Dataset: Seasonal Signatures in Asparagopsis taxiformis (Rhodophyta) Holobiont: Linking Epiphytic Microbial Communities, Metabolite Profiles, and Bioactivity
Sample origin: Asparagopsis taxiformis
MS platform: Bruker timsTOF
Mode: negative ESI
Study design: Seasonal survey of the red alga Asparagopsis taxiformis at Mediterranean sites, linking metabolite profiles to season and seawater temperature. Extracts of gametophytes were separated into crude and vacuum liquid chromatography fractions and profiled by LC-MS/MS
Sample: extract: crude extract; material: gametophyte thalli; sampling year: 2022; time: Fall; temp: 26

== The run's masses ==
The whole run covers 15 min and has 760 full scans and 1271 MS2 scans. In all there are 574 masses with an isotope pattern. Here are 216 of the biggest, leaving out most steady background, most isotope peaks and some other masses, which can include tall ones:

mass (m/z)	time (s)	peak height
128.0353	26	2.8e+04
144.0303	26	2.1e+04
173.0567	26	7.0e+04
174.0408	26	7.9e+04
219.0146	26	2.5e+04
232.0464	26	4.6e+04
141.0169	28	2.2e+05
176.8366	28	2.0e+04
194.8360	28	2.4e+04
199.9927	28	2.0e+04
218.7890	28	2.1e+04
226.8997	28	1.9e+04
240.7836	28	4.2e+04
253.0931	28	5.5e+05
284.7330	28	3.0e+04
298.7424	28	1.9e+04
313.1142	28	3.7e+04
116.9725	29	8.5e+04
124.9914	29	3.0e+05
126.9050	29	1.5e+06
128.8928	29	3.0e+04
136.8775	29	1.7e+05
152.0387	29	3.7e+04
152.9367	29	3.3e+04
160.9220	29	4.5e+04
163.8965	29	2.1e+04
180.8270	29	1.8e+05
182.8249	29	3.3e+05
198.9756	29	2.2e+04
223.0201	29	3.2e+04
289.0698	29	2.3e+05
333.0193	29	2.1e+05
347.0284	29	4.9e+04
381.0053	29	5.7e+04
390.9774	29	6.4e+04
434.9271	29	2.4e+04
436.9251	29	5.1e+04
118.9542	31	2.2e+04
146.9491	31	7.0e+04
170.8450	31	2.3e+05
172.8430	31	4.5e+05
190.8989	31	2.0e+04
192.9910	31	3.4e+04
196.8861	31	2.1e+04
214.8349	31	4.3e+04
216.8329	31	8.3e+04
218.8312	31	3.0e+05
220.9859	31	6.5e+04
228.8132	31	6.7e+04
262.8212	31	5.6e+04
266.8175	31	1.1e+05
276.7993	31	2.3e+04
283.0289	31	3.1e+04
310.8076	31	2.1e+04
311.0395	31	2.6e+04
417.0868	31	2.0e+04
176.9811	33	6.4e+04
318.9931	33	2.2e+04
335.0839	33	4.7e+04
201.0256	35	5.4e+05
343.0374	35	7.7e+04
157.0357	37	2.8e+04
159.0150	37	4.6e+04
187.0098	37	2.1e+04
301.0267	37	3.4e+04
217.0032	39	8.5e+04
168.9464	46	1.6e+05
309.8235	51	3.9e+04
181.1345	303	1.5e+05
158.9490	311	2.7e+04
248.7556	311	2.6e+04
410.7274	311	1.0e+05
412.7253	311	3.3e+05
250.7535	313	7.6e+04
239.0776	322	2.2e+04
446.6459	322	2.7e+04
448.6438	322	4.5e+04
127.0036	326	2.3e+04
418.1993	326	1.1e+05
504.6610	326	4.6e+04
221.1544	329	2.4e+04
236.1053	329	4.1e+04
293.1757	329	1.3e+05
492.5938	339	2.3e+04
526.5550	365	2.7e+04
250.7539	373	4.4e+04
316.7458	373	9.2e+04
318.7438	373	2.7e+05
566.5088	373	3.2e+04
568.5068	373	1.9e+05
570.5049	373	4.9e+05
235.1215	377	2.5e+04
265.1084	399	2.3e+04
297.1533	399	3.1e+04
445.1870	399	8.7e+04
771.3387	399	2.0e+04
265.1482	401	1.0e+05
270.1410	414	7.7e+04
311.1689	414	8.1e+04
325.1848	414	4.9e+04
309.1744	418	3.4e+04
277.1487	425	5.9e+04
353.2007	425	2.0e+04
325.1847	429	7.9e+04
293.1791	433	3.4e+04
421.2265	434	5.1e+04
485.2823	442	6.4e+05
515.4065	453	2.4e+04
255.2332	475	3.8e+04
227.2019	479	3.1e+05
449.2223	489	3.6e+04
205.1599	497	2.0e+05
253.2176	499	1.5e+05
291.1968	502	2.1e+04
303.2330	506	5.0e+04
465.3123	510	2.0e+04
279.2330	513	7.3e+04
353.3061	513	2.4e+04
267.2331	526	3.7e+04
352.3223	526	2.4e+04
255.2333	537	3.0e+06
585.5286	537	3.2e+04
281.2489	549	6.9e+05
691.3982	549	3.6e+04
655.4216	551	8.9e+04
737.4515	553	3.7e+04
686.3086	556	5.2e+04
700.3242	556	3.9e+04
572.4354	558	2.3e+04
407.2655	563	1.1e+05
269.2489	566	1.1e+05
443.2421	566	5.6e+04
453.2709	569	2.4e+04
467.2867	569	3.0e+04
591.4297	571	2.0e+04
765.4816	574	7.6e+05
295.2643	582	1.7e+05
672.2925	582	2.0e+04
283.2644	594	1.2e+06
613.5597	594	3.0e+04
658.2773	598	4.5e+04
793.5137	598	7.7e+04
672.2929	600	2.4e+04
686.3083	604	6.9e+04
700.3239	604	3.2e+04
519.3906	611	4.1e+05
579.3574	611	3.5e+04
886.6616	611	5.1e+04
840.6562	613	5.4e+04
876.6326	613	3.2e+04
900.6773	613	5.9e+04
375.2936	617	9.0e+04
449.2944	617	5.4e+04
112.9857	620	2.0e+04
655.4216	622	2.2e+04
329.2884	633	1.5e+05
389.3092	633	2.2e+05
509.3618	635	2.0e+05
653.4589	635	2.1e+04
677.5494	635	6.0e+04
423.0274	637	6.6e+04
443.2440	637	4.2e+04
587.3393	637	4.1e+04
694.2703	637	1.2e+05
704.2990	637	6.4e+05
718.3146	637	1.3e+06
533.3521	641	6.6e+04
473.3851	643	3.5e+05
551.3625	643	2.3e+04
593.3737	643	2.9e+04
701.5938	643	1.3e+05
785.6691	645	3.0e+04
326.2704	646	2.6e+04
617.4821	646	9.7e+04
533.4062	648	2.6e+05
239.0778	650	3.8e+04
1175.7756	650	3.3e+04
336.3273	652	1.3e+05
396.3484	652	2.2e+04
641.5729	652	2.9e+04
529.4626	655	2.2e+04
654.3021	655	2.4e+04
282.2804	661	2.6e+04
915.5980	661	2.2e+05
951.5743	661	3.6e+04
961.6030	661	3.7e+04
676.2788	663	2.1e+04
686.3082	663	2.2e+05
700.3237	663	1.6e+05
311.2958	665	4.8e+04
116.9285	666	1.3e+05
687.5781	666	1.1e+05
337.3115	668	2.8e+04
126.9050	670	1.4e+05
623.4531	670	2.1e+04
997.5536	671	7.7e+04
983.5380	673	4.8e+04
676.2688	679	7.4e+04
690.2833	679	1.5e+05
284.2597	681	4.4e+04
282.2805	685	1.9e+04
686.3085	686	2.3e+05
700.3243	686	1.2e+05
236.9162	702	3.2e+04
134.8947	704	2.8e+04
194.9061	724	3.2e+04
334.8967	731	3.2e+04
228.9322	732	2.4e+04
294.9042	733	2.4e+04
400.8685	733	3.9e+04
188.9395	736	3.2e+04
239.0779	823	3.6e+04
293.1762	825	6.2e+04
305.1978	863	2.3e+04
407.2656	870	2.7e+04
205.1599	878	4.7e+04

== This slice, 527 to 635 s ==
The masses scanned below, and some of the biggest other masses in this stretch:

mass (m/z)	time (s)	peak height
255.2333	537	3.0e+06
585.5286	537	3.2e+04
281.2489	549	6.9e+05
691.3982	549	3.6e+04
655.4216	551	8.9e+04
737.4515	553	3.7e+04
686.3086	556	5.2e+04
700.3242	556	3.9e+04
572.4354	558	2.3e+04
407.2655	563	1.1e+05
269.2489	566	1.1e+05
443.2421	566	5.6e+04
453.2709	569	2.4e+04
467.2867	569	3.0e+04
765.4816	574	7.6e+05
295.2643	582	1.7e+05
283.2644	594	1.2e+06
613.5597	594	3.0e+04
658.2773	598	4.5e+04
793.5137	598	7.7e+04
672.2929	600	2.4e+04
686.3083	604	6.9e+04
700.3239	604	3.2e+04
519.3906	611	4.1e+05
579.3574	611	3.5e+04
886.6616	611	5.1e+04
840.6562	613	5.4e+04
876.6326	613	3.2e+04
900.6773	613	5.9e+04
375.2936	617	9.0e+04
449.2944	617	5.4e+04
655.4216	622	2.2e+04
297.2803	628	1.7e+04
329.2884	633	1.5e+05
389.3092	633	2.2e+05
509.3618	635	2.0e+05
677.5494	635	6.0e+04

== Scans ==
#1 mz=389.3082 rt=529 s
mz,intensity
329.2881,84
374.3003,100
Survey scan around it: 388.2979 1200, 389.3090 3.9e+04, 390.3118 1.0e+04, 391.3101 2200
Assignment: Composition C25H41O3-; not identified further. A better scan would help confirm this. Much of the strong signal is not assigned to this ion.

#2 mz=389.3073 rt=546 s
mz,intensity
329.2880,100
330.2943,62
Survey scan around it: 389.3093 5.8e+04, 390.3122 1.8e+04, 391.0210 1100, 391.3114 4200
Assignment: Ion formula probably C25H41O3-. A better scan would help confirm this.

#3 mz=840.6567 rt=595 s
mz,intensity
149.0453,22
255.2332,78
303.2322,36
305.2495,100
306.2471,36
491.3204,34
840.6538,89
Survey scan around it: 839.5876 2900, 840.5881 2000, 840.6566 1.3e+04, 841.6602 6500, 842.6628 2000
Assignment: Likely the lipid HexCer 42:2;O4 (C48H91NO10, [M-H]-). Another ion of the same compound would help confirm this.
Fragment ions:
- m/z 840.6538 precursor
- m/z 305.2495 C20H33O2-
- m/z 303.2322 C20H31O2-
- m/z 255.2332 C16H31O2-
- m/z 149.0453 C5H9O5-

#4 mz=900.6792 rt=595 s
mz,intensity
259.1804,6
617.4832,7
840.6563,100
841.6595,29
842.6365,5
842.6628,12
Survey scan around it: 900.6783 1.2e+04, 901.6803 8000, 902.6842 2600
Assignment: Precursor loses C2H4O2 to 840.6563. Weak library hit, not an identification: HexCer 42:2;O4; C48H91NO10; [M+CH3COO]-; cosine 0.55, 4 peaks.

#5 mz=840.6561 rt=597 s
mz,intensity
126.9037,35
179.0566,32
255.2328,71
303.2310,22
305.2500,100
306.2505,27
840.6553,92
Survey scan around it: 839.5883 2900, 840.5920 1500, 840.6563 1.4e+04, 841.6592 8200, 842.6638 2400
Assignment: A weak lead: HexCer 42:2;O4, C48H91NO10, [M-H]-. Another ion of the same compound would help confirm this.
Fragment ions:
- m/z 840.6553 precursor
- m/z 305.2500 C20H33O2-
- m/z 255.2328 C16H31O2-
- m/z 179.0566 C6H11O6-

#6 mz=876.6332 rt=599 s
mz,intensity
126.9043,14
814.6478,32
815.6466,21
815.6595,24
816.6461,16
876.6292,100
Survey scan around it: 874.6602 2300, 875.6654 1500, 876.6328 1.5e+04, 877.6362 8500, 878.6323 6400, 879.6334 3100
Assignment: Comes out with scan 3, and together they fit one molecule, C48H91NO10, as [M-H]- there and [M+Cl]- here. From this scan alone: Ion formula probably C47H91NO11P-.

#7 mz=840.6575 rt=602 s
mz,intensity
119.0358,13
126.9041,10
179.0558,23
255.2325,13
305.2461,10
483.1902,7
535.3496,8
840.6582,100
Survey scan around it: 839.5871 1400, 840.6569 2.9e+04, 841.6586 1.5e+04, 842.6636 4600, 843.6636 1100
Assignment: Likely the lipid HexCer 42:2;O4 (C48H91NO10, [M-H]-). Another ion of the same compound would help confirm this.
Fragment ions:
- m/z 840.6582 precursor
- m/z 535.3496 C27H51O10-
- m/z 255.2325 C16H31O2-
- m/z 179.0558 C6H11O6-
- m/z 119.0358 C4H7O4-

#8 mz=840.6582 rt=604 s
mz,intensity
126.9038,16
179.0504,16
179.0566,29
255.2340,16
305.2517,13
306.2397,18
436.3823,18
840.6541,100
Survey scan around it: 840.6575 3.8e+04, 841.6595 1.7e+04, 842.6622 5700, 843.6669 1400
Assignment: Composition C48H90NO10-; not identified further. Another ion of the same compound would help confirm this.

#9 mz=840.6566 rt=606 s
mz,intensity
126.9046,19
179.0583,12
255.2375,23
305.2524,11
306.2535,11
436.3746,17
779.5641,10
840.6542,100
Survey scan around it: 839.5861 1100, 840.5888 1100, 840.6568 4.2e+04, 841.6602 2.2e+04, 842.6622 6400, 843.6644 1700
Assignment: Ion formula probably C48H90NO10-. Another ion of the same compound would help confirm this.

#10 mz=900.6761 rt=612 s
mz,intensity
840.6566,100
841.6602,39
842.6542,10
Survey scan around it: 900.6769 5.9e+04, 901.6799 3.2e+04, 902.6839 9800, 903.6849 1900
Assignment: Ion C50H94NO12-, likely [M+CH3COO]- of C48H91NO10; structure open.
Fragment ions:
- m/z 840.6566 C48H90NO10- (loss of C2H4O2)

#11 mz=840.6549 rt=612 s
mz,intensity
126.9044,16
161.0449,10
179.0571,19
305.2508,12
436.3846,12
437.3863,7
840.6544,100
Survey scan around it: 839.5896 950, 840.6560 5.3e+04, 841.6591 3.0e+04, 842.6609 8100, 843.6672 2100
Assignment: Comes out with scan 10, and together they fit one molecule, C48H91NO10, as [M+CH3COO]- there and [M-H]- here. The ion is then C48H90NO10-.

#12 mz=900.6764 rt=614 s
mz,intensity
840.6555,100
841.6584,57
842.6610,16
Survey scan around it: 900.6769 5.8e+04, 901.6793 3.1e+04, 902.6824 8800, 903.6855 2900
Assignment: Precursor loses C2H4O2 to 840.6555.

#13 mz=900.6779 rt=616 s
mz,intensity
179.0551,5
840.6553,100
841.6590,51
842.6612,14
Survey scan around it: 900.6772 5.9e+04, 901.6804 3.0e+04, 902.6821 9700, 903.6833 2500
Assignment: Precursor loses C2H4O2 to 840.6553. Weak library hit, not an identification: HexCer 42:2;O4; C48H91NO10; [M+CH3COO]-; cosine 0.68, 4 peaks.

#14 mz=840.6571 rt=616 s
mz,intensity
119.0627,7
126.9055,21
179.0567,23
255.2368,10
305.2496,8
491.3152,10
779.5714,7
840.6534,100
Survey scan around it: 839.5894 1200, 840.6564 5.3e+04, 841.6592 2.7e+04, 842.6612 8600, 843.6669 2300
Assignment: Appears at about the same time as scan 10, and the two masses fit one molecule, C48H91NO10, as [M+CH3COO]- there and [M-H]- here. That would make the ion C48H90NO10-.

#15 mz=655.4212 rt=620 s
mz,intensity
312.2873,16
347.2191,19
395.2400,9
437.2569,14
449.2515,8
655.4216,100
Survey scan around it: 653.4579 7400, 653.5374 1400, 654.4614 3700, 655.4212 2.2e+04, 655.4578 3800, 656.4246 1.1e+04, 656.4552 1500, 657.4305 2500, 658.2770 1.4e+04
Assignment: Composition C39H59O8-; not identified further. A better scan would help confirm this.

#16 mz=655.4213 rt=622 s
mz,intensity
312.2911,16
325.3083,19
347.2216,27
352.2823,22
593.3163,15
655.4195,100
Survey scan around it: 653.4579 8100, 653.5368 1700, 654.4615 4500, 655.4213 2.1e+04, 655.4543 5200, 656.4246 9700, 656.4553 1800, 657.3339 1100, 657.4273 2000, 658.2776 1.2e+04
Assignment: Ion formula probably C39H59O8-. A better scan would help confirm this.

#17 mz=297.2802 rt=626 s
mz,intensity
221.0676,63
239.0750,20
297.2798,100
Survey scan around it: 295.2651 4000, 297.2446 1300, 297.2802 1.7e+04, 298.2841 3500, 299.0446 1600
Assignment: Ion C19H37O2-, likely [M-H]- of C19H38O2; structure open.

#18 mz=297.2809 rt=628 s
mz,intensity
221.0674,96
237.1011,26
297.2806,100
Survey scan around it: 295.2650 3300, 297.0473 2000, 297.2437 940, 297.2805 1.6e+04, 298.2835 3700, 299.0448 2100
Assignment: Ion formula probably C19H37O2-. A better scan would help confirm this. Much of the strong signal is not assigned to this ion.

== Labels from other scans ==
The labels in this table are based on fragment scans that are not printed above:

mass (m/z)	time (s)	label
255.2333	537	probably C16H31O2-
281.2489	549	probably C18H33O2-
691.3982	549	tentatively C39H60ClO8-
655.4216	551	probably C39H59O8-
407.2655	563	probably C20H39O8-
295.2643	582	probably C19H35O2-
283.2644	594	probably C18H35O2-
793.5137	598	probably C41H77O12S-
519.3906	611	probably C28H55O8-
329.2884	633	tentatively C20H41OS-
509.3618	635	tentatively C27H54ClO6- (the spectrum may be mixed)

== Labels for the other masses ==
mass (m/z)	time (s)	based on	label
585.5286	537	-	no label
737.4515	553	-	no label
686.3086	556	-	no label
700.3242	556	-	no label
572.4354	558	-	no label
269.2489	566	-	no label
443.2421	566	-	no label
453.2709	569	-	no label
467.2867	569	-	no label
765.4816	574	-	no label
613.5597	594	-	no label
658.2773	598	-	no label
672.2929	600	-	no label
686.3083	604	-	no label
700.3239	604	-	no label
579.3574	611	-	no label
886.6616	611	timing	probably [M+HCOO]- of the molecule that gives 840.6562 (likely HexCer 42:2;O4)
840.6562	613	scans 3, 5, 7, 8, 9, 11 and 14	likely HexCer 42:2;O4, C48H91NO10 [M-H]-
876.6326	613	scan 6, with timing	tentatively C47H91NO11P-, though it may just be [M+Cl]- of the molecule that gives 840.6562 (likely HexCer 42:2;O4)
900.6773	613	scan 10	probably C48H91NO10 [M+CH3COO]-
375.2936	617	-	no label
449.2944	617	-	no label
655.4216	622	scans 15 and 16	probably C39H59O8-
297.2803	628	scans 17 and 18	probably C19H38O2 [M-H]-
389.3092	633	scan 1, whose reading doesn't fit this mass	no label
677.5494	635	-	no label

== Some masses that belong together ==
- At 613 s, 2 masses probably come from one molecule, likely HexCer 42:2;O4 (C48H91NO10): 840.6562 [M-H]- and 886.6616 [M+HCOO]-.